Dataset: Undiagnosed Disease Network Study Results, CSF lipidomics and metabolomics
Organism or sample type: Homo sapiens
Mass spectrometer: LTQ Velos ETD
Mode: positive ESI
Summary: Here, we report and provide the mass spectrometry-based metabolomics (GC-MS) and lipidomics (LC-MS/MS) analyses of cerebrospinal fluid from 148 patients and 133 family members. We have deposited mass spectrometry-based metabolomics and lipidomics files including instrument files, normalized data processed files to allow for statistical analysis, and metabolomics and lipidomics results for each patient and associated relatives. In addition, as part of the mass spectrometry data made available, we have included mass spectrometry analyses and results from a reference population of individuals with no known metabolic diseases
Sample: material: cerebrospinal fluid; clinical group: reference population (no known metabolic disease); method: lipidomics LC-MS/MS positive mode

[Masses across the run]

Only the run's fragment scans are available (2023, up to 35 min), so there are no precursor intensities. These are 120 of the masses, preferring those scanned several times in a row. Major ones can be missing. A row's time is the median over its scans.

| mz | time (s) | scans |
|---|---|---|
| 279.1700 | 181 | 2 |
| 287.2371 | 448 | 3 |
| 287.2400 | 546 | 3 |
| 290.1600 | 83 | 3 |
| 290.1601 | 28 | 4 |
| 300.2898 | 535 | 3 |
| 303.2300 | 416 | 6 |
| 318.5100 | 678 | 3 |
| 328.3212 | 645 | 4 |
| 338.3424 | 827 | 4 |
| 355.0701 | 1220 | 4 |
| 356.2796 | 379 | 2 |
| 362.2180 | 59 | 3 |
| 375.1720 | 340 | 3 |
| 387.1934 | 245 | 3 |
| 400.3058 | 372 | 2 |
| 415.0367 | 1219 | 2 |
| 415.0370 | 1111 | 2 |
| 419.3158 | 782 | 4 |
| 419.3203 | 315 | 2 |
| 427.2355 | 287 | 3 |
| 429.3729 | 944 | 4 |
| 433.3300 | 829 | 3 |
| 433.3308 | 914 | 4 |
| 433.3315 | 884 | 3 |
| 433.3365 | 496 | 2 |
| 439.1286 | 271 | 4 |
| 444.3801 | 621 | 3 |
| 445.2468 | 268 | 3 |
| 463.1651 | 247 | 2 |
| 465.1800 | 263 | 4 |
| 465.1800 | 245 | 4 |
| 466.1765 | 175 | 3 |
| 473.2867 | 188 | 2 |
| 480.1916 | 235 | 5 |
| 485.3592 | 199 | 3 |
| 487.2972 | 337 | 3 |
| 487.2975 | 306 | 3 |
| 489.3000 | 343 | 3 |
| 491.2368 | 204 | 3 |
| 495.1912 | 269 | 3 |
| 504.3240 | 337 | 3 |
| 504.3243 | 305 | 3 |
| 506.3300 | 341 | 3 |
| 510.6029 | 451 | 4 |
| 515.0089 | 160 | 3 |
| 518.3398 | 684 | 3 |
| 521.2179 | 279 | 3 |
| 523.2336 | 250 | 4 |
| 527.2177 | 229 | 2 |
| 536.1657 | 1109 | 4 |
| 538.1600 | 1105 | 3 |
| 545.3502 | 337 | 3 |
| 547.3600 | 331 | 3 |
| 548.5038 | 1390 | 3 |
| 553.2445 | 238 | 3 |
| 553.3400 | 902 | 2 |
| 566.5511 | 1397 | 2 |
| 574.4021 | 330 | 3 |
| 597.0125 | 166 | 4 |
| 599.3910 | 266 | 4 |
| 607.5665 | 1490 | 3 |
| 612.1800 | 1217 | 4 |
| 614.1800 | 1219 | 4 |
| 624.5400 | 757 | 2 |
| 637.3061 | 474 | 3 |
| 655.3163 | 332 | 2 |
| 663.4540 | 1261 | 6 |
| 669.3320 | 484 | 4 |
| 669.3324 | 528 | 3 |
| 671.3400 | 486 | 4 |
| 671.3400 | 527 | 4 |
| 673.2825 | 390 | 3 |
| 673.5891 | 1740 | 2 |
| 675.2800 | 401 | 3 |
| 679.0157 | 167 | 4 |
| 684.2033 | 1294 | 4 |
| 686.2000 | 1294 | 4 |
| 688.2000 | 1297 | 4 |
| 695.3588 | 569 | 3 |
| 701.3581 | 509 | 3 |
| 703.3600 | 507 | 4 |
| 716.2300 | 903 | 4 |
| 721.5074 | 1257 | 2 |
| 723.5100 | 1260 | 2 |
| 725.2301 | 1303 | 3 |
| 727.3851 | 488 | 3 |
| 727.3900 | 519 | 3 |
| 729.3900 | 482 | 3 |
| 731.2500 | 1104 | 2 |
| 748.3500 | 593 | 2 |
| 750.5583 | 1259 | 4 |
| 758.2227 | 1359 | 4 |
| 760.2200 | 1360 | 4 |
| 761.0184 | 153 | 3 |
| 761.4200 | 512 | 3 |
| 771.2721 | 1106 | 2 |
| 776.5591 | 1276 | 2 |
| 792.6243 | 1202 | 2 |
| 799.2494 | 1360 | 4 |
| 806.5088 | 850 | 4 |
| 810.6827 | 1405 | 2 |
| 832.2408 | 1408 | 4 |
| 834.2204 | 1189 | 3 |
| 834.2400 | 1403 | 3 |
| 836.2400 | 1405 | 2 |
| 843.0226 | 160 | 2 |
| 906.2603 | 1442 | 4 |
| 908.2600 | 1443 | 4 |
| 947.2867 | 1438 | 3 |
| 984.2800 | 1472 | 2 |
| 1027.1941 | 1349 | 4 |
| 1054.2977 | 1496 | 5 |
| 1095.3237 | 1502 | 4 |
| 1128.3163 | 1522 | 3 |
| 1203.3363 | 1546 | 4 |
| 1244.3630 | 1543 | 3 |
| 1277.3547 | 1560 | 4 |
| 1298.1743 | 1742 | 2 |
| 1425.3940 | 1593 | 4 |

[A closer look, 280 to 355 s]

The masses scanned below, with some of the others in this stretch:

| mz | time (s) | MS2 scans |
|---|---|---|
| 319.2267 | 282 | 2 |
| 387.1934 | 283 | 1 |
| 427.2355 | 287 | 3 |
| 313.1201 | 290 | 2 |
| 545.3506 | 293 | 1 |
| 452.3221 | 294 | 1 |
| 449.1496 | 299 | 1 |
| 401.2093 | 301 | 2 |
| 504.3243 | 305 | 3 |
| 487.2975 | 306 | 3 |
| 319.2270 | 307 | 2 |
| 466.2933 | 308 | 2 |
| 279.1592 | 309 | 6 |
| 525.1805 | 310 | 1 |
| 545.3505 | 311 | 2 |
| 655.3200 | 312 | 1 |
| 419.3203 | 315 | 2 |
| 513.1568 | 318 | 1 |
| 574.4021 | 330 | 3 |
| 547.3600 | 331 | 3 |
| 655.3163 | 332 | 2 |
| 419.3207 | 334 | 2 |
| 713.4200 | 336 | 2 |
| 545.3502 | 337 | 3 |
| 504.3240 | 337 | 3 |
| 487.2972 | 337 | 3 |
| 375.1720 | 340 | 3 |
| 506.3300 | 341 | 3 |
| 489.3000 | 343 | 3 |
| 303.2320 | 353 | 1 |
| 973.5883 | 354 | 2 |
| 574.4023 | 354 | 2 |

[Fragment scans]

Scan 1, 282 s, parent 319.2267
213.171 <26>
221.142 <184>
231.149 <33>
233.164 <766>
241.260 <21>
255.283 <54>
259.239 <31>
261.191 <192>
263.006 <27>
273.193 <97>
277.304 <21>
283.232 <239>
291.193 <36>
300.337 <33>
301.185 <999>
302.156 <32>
Ion formula probably C20H31O3+. Much of the strong signal is not assigned to this ion.

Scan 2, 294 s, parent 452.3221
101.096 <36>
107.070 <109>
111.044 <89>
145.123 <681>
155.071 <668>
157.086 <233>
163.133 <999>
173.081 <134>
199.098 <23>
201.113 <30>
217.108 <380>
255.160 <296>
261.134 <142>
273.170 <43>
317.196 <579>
Likely Bis[2-(2-butoxyethoxy)ethyl] hexandioate, CCCCOCCOCCOC(=O)CCCCC(=O)OCCOCCOCCCC (C22H42O8, [M+NH4]+). Estimated probability 0.72.
Peak assignments:
  107.070: C4H11O3+
  111.044: C6H7O2+
  145.123: C8H17O2+ (*CCOCCOCCCC)
  155.071: C8H11O3+
  157.086: C8H13O3+
  163.133: C8H19O3+ (*OCCOCCOCCCC)
  173.081: C8H13O4+
  217.108: C10H17O5+
Structure candidates for C22H42O8 [M+NH4]+, most likely first:
  72% Bis[2-(2-butoxyethoxy)ethyl] hexandioate, CCCCOCCOCCOC(=O)CCCCC(=O)OCCOCCOCCCC
  7% bis[2-[2-(2-methylpropoxy)ethoxy]ethyl] hexanedioate, CC(C)COCCOCCOC(=O)CCCCC(=O)OCCOCCOCC(C)C
  3% bis[2-(2-butoxyethoxy)ethyl] 3-methylpentanedioate, CCCCOCCOCCOC(=O)CC(C)CC(=O)OCCOCCOCCCC
  18% not listed

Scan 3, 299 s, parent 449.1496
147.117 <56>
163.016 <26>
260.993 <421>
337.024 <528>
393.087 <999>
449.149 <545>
Formula candidates: C19H31O8P2+, score 0.33. Mass differences fit C4H8 to 393.087. Small ions: 147.117 C11H15+.

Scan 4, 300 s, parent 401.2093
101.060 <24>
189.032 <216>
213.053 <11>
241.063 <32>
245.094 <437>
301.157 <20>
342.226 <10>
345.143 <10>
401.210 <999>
Formula candidates: C20H34O6P+, score 0.54. Under C20H34O6P+: assigned product ions: 301.157 C15H26O4P+, 245.094 C11H18O4P+, 241.063 C11H14O4P+, 189.032 C7H10O4P+, 101.060 C5H9O2+.

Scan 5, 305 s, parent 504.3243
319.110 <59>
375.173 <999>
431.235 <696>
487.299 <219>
Ion formula probably C29H47NO4P+. Estimated probability 0.59.
Peak assignments:
  319.110: C17H20O4P+
  375.173: C21H28O4P+
  431.235: C25H36O4P+ loss of C4H11N
  487.299: C29H44O4P+ loss of NH3
Structure candidates for C29H43O4P [M+NH4]+, most likely first:
  47% CC(C)(C)c1cc2c(c(C(C)(C)C)c1)OP(=O)(O)Oc1c(cc(C(C)(C)C)cc1C(C)(C)C)C2
  53% not listed

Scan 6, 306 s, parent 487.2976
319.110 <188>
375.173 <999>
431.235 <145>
[M+H]+ of C29H43O4P; best candidate, uncertain: CC(C)(C)c1cc2c(c(C(C)(C)C)c1)OP(=O)(O)Oc1c(cc(C(C)(C)C)cc1C(C)(C)C)C2. Estimated probability 0.54. Class: Organic phosphoric acids and derivatives.
Peak assignments:
  319.110: C17H20O4P+
  375.173: C21H28O4P+
  431.235: C25H36O4P+ loss of C4H8
Structure candidates for C29H43O4P [M+H]+, most likely first:
  54% CC(C)(C)c1cc2c(c(C(C)(C)C)c1)OP(=O)(O)Oc1c(cc(C(C)(C)C)cc1C(C)(C)C)C2
  4% CC(C)(C)c1ccc2c(C(C)(C)C)c1Cc1c(C(C)(C)C)ccc(c1C(C)(C)C)OP(=O)(O)O2
  4% COP1(=O)Oc2c(cc(C(C)(C)C)cc2C(C)(C)C)-c2cc(C(C)(C)C)cc(C(C)(C)C)c2O1
  4% CC(C)(C)c1cc2c(c(C(C)(C)C)c1)Cc1c(cc(C(C)(C)C)cc1C(C)(C)C)OP(=O)(O)O2
  34% not listed

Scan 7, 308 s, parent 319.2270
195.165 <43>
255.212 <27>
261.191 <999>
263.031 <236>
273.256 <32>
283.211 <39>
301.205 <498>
The ion is C20H31O3+. This scan alone may not settle the call. Much of the strong signal is not assigned to this ion.

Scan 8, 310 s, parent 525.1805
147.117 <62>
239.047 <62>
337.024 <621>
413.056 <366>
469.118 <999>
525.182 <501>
Ion formula probably C25H35O8P2+. Estimated probability 0.67.
Peak assignments:
  147.117: C11H15+
  239.047: C11H12O4P+
  337.024: C11H15O8P2+
  413.056: C17H19O8P2+
  469.118: C21H27O8P2+ loss of C4H8
  525.182: C25H35O8P2+ precursor
Structure candidates for C25H34O8P2 [M+H]+, most likely first:
  13% CC(C)(C)c1ccc(OP2(=O)OCC3(COP(=O)(Oc4ccccc4)OC3)CO2)c(C(C)(C)C)c1 (in silico)
  87% not listed

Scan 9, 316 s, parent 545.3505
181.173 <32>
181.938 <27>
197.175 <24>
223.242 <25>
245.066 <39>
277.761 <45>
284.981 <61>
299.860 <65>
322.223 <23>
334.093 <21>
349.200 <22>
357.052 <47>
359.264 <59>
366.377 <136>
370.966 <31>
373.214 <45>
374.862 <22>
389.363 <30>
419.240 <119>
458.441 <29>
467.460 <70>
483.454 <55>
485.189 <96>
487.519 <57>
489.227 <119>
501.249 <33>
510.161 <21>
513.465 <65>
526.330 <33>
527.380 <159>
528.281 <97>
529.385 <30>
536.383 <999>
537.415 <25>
Ion formula probably C31H50N2O4P+. This ion alone may not settle the call. Much of the strong signal is not assigned to this ion.

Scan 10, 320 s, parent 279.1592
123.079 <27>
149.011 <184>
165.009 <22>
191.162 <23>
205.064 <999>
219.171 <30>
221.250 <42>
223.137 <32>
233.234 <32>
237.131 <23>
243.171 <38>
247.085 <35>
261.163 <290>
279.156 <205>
The ion is C16H23O4+. This scan alone may not settle the call. Much of the strong signal is not assigned to this ion.

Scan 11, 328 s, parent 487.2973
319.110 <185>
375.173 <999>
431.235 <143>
[M+H]+ of C29H43O4P; best candidate, uncertain: CC(C)(C)c1cc2c(c(C(C)(C)C)c1)OP(=O)(O)Oc1c(cc(C(C)(C)C)cc1C(C)(C)C)C2. Estimated probability 0.54. Class: Organic phosphoric acids and derivatives.
Peak assignments:
  319.110: C17H20O4P+
  375.173: C21H28O4P+
  431.235: C25H36O4P+ loss of C4H8
Structure candidates for C29H43O4P [M+H]+, most likely first:
  54% CC(C)(C)c1cc2c(c(C(C)(C)C)c1)OP(=O)(O)Oc1c(cc(C(C)(C)C)cc1C(C)(C)C)C2
  4% CC(C)(C)c1ccc2c(C(C)(C)C)c1Cc1c(C(C)(C)C)ccc(c1C(C)(C)C)OP(=O)(O)O2
  4% COP1(=O)Oc2c(cc(C(C)(C)C)cc2C(C)(C)C)-c2cc(C(C)(C)C)cc(C(C)(C)C)c2O1
  4% CC(C)(C)c1cc2c(c(C(C)(C)C)c1)Cc1c(cc(C(C)(C)C)cc1C(C)(C)C)OP(=O)(O)O2
  34% not listed

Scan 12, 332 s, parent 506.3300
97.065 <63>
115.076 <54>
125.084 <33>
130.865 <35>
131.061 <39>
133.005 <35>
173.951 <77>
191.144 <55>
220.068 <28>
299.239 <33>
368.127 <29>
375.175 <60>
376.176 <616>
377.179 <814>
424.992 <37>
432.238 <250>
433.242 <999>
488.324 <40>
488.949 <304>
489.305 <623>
Ion formula probably C29H47NO4P+. The selected precursor is its M+2 isotope peak.

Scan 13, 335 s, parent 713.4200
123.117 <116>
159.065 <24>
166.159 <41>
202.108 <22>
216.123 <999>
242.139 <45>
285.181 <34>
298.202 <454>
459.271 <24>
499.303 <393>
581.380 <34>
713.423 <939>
Ion formula probably C36H61N2O12+. Estimated probability 0.67.
Peak assignments:
  123.117: C9H15+
  166.159: C11H20N+
  216.123: C10H18NO4+
  242.139: C12H20NO4+
  298.202: C16H28NO4+
  499.303: C25H43N2O8+
  713.423: C36H61N2O12+ precursor

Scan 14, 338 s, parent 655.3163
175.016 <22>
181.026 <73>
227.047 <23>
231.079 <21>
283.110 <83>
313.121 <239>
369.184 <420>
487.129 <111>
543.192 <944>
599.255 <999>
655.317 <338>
Formula candidates: C40H44N2NaO5+, score 0.19. Mass differences fit C4H8 to 599.255.

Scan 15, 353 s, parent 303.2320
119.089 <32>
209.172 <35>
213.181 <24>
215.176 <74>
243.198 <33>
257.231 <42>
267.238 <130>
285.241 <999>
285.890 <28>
Ion formula probably C20H31O2+. This scan alone may not settle the call. Much of the strong signal is not assigned to this ion.

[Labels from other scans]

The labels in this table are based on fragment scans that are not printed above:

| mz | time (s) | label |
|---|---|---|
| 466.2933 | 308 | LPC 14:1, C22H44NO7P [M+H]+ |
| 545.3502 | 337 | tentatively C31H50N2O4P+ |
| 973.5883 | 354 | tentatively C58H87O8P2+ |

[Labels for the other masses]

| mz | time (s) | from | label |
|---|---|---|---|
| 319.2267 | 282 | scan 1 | tentatively C20H31O3+ (the spectrum may be mixed) |
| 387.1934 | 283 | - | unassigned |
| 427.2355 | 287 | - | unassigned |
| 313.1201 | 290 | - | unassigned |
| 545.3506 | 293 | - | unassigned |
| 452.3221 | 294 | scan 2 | likely Bis[2-(2-butoxyethoxy)ethyl] hexandioate, C22H42O8 [M+NH4]+, usually a lab contaminant |
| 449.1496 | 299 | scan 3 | unassigned |
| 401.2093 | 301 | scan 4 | unassigned |
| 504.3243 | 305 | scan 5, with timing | probably [M+NH4]+ of the molecule that gives 487.2975 (C29H43O4P), usually a lab contaminant |
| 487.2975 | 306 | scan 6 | tentatively CC(C)(C)c1cc2c(c(C(C)(C)C)c1)OP(=O)(O)Oc1c(cc(C(C)(C)C)cc1C(C)(C)C)C2, C29H43O4P [M+H]+, usually a lab contaminant |
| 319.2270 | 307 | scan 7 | probably C20H31O3+ (the spectrum may be mixed) |
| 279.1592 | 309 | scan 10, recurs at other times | probably C16H23O4+ (the spectrum may be mixed) (perhaps background, or a peak's tail) |
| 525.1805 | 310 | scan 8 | tentatively C25H35O8P2+ |
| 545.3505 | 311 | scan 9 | tentatively C31H50N2O4P+ (the spectrum may be mixed) |
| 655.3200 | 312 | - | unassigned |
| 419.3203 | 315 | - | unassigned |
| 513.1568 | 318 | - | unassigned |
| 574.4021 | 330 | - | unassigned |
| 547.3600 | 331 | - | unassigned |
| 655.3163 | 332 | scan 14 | unassigned |
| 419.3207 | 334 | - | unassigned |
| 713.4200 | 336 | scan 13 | tentatively C36H61N2O12+ |
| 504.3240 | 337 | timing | probably [M+NH4]+ of the molecule that gives 487.2972 (C29H43O4P), usually a lab contaminant |
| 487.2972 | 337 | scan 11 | tentatively CC(C)(C)c1cc2c(c(C(C)(C)C)c1)OP(=O)(O)Oc1c(cc(C(C)(C)C)cc1C(C)(C)C)C2, C29H43O4P [M+H]+, usually a lab contaminant |
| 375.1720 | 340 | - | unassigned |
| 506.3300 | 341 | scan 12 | perhaps an isotope peak of C29H47NO4P+ |
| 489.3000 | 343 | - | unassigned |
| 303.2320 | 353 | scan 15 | tentatively C20H31O2+ (the spectrum may be mixed) |
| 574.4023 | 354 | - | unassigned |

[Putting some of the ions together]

- At 306 s, 2 masses probably come from one molecule, tentatively CC(C)(C)c1cc2c(c(C(C)(C)C)c1)OP(=O)(O)Oc1c(cc(C(C)(C)C)cc1C(C)(C)C)C2 (C29H43O4P), usually a lab contaminant: 487.2975 [M+H]+ and 504.3243 [M+NH4]+.
- At 337 s, 2 masses probably come from one molecule, tentatively CC(C)(C)c1cc2c(c(C(C)(C)C)c1)OP(=O)(O)Oc1c(cc(C(C)(C)C)cc1C(C)(C)C)C2 (C29H43O4P), usually a lab contaminant: 487.2972 [M+H]+ and 504.3240 [M+NH4]+.